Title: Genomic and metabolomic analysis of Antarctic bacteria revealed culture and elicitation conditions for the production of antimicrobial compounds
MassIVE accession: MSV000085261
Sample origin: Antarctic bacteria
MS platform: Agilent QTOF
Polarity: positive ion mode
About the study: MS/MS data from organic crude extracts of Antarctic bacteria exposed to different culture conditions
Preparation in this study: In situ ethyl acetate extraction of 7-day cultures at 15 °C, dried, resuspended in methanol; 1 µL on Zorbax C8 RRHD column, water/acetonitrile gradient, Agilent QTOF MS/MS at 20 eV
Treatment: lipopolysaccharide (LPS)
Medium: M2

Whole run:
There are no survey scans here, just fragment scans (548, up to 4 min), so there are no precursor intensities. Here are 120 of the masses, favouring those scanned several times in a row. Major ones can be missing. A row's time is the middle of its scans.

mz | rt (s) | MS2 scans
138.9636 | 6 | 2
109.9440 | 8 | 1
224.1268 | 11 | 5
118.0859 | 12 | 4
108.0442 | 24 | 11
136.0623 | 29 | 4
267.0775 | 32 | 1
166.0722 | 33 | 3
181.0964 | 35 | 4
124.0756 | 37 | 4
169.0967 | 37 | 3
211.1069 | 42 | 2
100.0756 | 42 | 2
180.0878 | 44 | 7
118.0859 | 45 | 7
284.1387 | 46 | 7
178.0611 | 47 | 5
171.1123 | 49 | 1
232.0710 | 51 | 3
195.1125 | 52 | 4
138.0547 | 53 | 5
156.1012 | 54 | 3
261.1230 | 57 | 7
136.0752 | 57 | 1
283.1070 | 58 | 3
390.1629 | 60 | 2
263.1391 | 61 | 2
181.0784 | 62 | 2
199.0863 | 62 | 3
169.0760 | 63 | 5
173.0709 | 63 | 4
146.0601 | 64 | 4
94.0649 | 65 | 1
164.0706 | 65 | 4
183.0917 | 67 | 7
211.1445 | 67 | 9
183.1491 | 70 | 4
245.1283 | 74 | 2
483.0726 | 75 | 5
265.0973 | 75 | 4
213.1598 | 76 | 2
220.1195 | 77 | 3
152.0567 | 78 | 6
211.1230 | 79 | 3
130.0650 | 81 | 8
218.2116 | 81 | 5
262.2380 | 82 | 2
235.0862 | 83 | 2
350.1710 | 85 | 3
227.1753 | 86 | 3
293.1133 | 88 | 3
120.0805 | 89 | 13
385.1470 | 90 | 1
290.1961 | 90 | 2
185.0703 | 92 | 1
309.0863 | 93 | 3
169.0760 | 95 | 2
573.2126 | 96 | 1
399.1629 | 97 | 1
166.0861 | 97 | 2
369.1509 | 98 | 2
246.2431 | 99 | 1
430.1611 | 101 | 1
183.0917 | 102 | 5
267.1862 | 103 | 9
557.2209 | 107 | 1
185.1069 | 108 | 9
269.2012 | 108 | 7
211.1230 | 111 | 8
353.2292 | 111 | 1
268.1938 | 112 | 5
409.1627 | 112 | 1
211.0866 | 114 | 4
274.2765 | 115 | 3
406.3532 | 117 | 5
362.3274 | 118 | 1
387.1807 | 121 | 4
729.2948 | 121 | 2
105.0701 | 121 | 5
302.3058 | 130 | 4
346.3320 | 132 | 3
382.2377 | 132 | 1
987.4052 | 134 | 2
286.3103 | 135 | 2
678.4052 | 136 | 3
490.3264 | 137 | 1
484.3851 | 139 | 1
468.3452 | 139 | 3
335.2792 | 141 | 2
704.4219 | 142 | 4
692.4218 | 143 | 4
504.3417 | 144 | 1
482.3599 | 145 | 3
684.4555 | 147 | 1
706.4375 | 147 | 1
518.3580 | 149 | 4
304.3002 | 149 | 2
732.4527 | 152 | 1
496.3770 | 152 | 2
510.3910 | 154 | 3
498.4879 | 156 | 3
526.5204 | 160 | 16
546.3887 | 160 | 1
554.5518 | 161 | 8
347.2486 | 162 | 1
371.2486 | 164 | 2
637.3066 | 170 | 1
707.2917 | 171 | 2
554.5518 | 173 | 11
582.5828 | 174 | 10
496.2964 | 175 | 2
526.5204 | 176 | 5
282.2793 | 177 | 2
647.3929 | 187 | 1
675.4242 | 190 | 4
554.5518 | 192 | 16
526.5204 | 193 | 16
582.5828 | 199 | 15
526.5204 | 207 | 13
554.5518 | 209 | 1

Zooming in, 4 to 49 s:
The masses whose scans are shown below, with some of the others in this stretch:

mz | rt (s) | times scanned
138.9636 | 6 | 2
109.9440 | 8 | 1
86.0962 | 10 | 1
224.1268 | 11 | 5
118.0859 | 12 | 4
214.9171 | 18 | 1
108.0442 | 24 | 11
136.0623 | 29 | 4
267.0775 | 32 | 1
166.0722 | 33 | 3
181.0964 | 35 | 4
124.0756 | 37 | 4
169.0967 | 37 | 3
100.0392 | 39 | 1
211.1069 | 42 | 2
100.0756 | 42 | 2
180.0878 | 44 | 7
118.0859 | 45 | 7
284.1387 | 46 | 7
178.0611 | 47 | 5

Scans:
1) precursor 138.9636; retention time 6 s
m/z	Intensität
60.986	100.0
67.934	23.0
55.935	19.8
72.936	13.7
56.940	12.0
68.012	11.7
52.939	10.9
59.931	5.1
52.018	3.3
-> Likely inorganic or metal-containing ion. This scan alone may not settle the call. (p = 0.78)

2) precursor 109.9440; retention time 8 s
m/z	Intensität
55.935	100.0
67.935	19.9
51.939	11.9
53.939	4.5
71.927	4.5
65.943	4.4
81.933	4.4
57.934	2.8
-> Likely inorganic or metal-containing ion. (p = 0.80)

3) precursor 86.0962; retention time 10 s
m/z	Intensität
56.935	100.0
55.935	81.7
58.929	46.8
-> Ion formula probably C5H12N+. Some main peaks are unassigned, so the spectrum may be mixed.

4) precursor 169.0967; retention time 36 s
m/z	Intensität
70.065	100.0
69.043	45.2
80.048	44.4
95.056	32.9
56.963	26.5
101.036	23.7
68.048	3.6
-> Likely formula C8H12N2O2 ([M+H]+, ion C8H13N2O2+). (p = 0.93).
Peak formulas, by exact mass:
m/z 70.065 C4H8N+
m/z 80.048 C5H6N+
m/z 101.036 C3H5N2O2+
Structure candidates, most likely first:
(5-pyrrolidin-2-yl-1,2-oxazol-3-yl)methanol, OCc1cc(C2CCCN2)on1 as [M+H]+ (in silico) 0.05
4-methyl-3-[(2S)-pyrrolidin-2-yl]-4H-1,2-oxazol-5-one, CC1C(=O)ON=C1C1CCCN1 as [M+H]+ 0.04
Alanyl-proline, CC(N)C(=O)N1CCCC1C(=O)O as [M+H-H2O]+ 0.03
other 0.88

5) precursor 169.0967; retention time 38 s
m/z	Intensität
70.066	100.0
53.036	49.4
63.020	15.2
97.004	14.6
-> Likely formula C8H12N2O2 ([M+H]+, ion C8H13N2O2+). (p = 0.92).
Peak formulas, by exact mass:
m/z 70.066 C4H8N+
m/z 97.004 C3HN2O2+
Structure candidates, most likely first:
(5-pyrrolidin-2-yl-1,2-oxazol-3-yl)methanol, OCc1cc(C2CCCN2)on1 as [M+H]+ (in silico) 0.07
3-cyclopropyl-5-methylpiperazine-2,6-dione, CC1NC(C2CC2)C(=O)NC1=O as [M+H]+ 0.04
Alanyl-proline, CC(N)C(=O)N1CCCC1C(=O)O as [M+H-H2O]+ 0.03
other 0.86

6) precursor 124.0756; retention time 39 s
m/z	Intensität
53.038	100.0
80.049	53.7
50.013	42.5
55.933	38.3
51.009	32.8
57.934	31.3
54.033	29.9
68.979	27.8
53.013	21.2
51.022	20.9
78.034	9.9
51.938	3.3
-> Likely formula C7H9NO ([M+H]+, ion C7H10NO+). (p = 0.94).
Peak formulas, by exact mass:
m/z 51.022 C4H3+
m/z 53.038 C4H5+
m/z 54.033 C3H4N+
m/z 78.034 C5H4N+
m/z 80.049 C5H6N+

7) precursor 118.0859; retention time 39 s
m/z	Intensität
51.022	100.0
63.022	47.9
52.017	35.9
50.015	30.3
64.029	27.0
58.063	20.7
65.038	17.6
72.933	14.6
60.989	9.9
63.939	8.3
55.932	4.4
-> Ion formula probably C5H12NO2+. (p = 0.67).
Peak formulas, by exact mass:
m/z 51.022 C4H3+
m/z 52.017 C3H2N+
m/z 65.038 C5H5+

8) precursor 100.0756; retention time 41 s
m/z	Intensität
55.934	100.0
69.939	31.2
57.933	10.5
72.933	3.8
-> Ion formula C5H10NO+; adduct and structure open. Some main peaks are unassigned, so the spectrum may be mixed.

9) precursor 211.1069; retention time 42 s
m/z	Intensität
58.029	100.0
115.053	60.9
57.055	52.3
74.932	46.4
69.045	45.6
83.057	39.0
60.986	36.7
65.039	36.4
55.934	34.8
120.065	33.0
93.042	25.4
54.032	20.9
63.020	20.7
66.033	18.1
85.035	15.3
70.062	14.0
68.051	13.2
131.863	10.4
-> Ion formula probably C10H15N2O3+. This scan alone may not settle the call. (p = 0.79).
Peak formulas, by exact mass:
m/z 54.032 C3H4N+
m/z 58.029 C2H4NO+
m/z 65.039 C5H5+
m/z 66.033 C4H4N+
m/z 69.045 C3H5N2+
m/z 115.053 C9H7+
m/z 120.065 C4H10NO3+

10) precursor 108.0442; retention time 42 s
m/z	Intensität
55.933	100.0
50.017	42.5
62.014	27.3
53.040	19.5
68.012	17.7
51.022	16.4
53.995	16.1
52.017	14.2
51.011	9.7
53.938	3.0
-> Likely formula C6H5NO ([M+H]+, ion C6H6NO+). Some main peaks are unassigned, so the spectrum may be mixed.

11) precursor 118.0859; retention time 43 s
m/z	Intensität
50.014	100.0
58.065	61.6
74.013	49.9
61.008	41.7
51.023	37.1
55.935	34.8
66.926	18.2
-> Ion formula C5H12NO2+; adduct and structure open. (p = 0.92).
Peak formulas, by exact mass:
m/z 51.023 C4H3+
m/z 58.065 C3H8N+

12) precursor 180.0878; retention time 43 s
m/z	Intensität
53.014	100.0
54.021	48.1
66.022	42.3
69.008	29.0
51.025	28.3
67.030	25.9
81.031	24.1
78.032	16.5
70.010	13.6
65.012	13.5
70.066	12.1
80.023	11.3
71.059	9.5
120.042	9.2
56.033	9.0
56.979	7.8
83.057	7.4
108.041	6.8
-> Likely formula C7H9N5O ([M+H]+, ion C7H10N5O+). (p = 0.91).
Peak formulas, by exact mass:
m/z 53.014 C2HN2+
m/z 67.030 C3H3N2+
m/z 69.008 C2HN2O+
m/z 70.066 C4H8N+
m/z 71.059 C3H7N2+
m/z 80.023 C3H2N3+
Structure candidates, most likely first:
7-Ethyl-guanine, CC[n+]1c[nH]c2nc(N)[nH]c(=O)c21 as [M+H]+ 0.12
CN(C)c1nc2nc[nH]c2c(=O)[nH]1 as [M+H]+ 0.10
N2-Ethyl-guanine, CCNc1nc2nc[nH]c2c(=O)[nH]1 as [M+H]+ 0.03
2-amino-9-ethyl-1,7-dihydropurin-9-ium-6-one, CC[n+]1c[nH]c2c(=O)[nH]c(N)nc21 as [M+H]+ 0.03
other 0.72

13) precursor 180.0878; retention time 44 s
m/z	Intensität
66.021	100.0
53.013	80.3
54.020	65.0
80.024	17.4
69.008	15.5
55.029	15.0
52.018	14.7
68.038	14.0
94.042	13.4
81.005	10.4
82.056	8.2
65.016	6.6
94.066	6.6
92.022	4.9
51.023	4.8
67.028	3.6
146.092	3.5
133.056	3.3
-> Likely formula C7H9N5O ([M+H]+, ion C7H10N5O+). (p = 0.92).
Peak formulas, by exact mass:
m/z 51.023 C4H3+
m/z 52.018 C3H2N+
m/z 53.013 C2HN2+
m/z 55.029 C2H3N2+
m/z 69.008 C2HN2O+
m/z 80.024 C3H2N3+
Structure candidates, most likely first:
7-Ethyl-guanine, CC[n+]1c[nH]c2nc(N)[nH]c(=O)c21 as [M+H]+ 0.12
CN(C)c1nc2nc[nH]c2c(=O)[nH]1 as [M+H]+ 0.10
N2-Ethyl-guanine, CCNc1nc2nc[nH]c2c(=O)[nH]1 as [M+H]+ 0.03
2-amino-9-ethyl-1,7-dihydropurin-9-ium-6-one, CC[n+]1c[nH]c2c(=O)[nH]c(N)nc21 as [M+H]+ 0.03
other 0.72

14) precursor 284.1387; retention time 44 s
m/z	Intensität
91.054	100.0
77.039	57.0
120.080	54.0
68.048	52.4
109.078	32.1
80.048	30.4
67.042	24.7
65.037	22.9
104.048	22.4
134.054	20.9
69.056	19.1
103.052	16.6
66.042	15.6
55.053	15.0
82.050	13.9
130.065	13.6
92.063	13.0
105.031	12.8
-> Likely formula C16H17N3O2 ([M+H]+, ion C16H18N3O2+). (p = 0.76).
Peak formulas, by exact mass:
m/z 55.053 C4H7+
m/z 65.037 C5H5+
m/z 68.048 C4H6N+
m/z 77.039 C6H5+
m/z 80.048 C5H6N+
m/z 91.054 C7H7+
m/z 103.052 C8H7+
m/z 104.048 C7H6N+
m/z 120.080 C8H10N+
m/z 130.065 C9H8N+

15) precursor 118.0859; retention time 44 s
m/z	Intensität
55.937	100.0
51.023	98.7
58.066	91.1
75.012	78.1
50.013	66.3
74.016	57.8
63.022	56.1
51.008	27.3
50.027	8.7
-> Ion formula probably C5H12NO2+.

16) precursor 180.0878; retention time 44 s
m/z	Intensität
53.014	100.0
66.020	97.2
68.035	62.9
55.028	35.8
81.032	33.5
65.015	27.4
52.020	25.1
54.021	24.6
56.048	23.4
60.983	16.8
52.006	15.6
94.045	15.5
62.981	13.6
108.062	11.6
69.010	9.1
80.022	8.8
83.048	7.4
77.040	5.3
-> Likely formula C7H9N5O ([M+H]+, ion C7H10N5O+). This scan alone may not settle the call. (p = 0.88).
Peak formulas, by exact mass:
m/z 53.014 C2HN2+
m/z 55.028 C2H3N2+
m/z 56.048 C3H6N+
m/z 65.015 C3HN2+
Structure candidates, most likely first:
7-Ethyl-guanine, CC[n+]1c[nH]c2nc(N)[nH]c(=O)c21 as [M+H]+ 0.11
CN(C)c1nc2nc[nH]c2c(=O)[nH]1 as [M+H]+ 0.09
N2-Ethyl-guanine, CCNc1nc2nc[nH]c2c(=O)[nH]1 as [M+H]+ 0.03
2-amino-9-ethyl-1,7-dihydropurin-9-ium-6-one, CC[n+]1c[nH]c2c(=O)[nH]c(N)nc21 as [M+H]+ 0.03
other 0.74

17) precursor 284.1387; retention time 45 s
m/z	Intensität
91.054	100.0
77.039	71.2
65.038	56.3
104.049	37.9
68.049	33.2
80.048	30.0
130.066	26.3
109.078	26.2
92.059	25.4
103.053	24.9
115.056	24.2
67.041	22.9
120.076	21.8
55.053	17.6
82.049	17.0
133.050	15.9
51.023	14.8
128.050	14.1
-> Likely formula C16H17N3O2 ([M+H]+, ion C16H18N3O2+). (p = 0.77).
Peak formulas, by exact mass:
m/z 51.023 C4H3+
m/z 55.053 C4H7+
m/z 65.038 C5H5+
m/z 68.049 C4H6N+
m/z 77.039 C6H5+
m/z 80.048 C5H6N+
m/z 91.054 C7H7+
m/z 103.053 C8H7+
m/z 104.049 C7H6N+
m/z 120.076 C3H10N3O2+
m/z 128.050 C9H6N+
m/z 130.066 C9H8N+

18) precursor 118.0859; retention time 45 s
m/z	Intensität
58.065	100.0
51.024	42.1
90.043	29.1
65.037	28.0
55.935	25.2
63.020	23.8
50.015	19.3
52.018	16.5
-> Ion formula C5H12NO2+; adduct and structure open. This scan alone may not settle the call. (p = 0.98).
Peak formulas, by exact mass:
m/z 51.024 C4H3+
m/z 52.018 C3H2N+
m/z 58.065 C3H8N+
m/z 65.037 C5H5+

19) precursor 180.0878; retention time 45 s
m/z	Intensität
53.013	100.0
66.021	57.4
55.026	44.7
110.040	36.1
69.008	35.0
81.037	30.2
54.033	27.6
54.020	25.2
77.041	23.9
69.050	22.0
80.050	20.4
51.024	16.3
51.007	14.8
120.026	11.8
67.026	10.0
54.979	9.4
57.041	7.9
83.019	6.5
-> Likely formula C7H9N5O ([M+H]+, ion C7H10N5O+). This scan alone may not settle the call. (p = 0.88).
Peak formulas, by exact mass:
m/z 51.024 C4H3+
m/z 53.013 C2HN2+
m/z 54.033 C3H4N+
m/z 69.008 C2HN2O+
m/z 80.050 C5H6N+
Structure candidates, most likely first:
7-Ethyl-guanine, CC[n+]1c[nH]c2nc(N)[nH]c(=O)c21 as [M+H]+ 0.11
CN(C)c1nc2nc[nH]c2c(=O)[nH]1 as [M+H]+ 0.09
N2-Ethyl-guanine, CCNc1nc2nc[nH]c2c(=O)[nH]1 as [M+H]+ 0.03
2-amino-9-ethyl-1,7-dihydropurin-9-ium-6-one, CC[n+]1c[nH]c2c(=O)[nH]c(N)nc21 as [M+H]+ 0.03
other 0.74

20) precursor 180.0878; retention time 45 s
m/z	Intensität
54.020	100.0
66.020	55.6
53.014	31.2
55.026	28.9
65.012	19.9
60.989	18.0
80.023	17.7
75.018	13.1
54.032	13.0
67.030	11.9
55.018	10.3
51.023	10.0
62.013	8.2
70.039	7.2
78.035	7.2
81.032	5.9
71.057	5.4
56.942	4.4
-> Likely formula C7H9N5O ([M+H]+, ion C7H10N5O+). (p = 0.90).
Peak formulas, by exact mass:
m/z 51.023 C4H3+
m/z 53.014 C2HN2+
m/z 54.032 C3H4N+
m/z 65.012 C3HN2+
m/z 67.030 C3H3N2+
m/z 80.023 C3H2N3+
Structure candidates, most likely first:
7-Ethyl-guanine, CC[n+]1c[nH]c2nc(N)[nH]c(=O)c21 as [M+H]+ 0.12
CN(C)c1nc2nc[nH]c2c(=O)[nH]1 as [M+H]+ 0.10
N2-Ethyl-guanine, CCNc1nc2nc[nH]c2c(=O)[nH]1 as [M+H]+ 0.03
2-amino-9-ethyl-1,7-dihydropurin-9-ium-6-one, CC[n+]1c[nH]c2c(=O)[nH]c(N)nc21 as [M+H]+ 0.03
other 0.72

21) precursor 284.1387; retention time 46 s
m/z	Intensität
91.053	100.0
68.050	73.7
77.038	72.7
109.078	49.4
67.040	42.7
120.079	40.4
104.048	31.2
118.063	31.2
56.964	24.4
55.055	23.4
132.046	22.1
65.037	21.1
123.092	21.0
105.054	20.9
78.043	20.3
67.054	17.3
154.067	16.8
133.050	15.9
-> Likely formula C16H17N3O2 ([M+H]+, ion C16H18N3O2+). (p = 0.77).
Peak formulas, by exact mass:
m/z 55.055 C4H7+
m/z 67.054 C5H7+
m/z 68.050 C4H6N+
m/z 77.038 C6H5+
m/z 91.053 C7H7+
m/z 104.048 C7H6N+
m/z 118.063 C8H8N+
m/z 120.079 C8H10N+
m/z 123.092 C7H11N2+
m/z 132.046 C8H6NO+

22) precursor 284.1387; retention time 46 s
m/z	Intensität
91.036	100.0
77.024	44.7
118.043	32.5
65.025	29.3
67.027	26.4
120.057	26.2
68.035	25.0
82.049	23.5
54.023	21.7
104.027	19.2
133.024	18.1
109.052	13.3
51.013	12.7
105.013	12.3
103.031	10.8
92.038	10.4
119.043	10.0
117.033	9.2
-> Likely formula C16H17N3O2 ([M+H]+, ion C16H18N3O2+). This scan alone may not settle the call. (p = 0.75).
Peak formulas, by exact mass:
m/z 117.033 C8H5O+

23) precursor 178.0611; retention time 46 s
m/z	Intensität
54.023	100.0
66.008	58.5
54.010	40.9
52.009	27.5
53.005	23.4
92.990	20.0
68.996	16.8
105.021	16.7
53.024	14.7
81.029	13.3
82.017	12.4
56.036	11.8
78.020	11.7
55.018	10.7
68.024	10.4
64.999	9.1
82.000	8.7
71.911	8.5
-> Ion formula probably C8H8N3O2+. This scan alone may not settle the call. Some main peaks are unassigned, so the spectrum may be mixed.

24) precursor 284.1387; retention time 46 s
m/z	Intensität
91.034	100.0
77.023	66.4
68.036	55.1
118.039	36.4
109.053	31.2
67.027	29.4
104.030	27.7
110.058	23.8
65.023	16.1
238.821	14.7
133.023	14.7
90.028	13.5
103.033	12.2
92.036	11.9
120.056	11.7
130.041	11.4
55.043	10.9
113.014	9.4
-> Ion formula C16H18N3O2+; adduct and structure open. This scan alone may not settle the call.

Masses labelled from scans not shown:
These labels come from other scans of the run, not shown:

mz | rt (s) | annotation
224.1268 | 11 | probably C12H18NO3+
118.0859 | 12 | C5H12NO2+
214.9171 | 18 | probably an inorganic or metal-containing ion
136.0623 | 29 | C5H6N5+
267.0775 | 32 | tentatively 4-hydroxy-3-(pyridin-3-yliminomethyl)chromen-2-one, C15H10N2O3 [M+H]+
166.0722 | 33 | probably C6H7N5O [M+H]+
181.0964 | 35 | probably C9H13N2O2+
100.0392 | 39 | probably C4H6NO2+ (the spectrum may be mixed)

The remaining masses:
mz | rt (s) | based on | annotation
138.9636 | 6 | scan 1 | probably an inorganic or metal-containing ion
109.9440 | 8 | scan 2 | probably an inorganic or metal-containing ion
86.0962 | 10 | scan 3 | tentatively C5H12N+ (the spectrum may be mixed)
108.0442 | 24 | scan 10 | probably C6H5NO [M+H]+ (the spectrum may be mixed)
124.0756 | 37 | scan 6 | probably C7H9NO [M+H]+
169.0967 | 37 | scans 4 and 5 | probably C8H12N2O2 [M+H]+
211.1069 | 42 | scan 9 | tentatively C10H15N2O3+
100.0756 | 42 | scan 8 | probably C5H10NO+ (the spectrum may be mixed)
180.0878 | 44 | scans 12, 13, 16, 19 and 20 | probably C7H9N5O [M+H]+
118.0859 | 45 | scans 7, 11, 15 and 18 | tentatively C5H12NO2+
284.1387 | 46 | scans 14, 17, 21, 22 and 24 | probably C16H17N3O2 [M+H]+
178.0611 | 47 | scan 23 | tentatively C8H8N3O2+ (the spectrum may be mixed)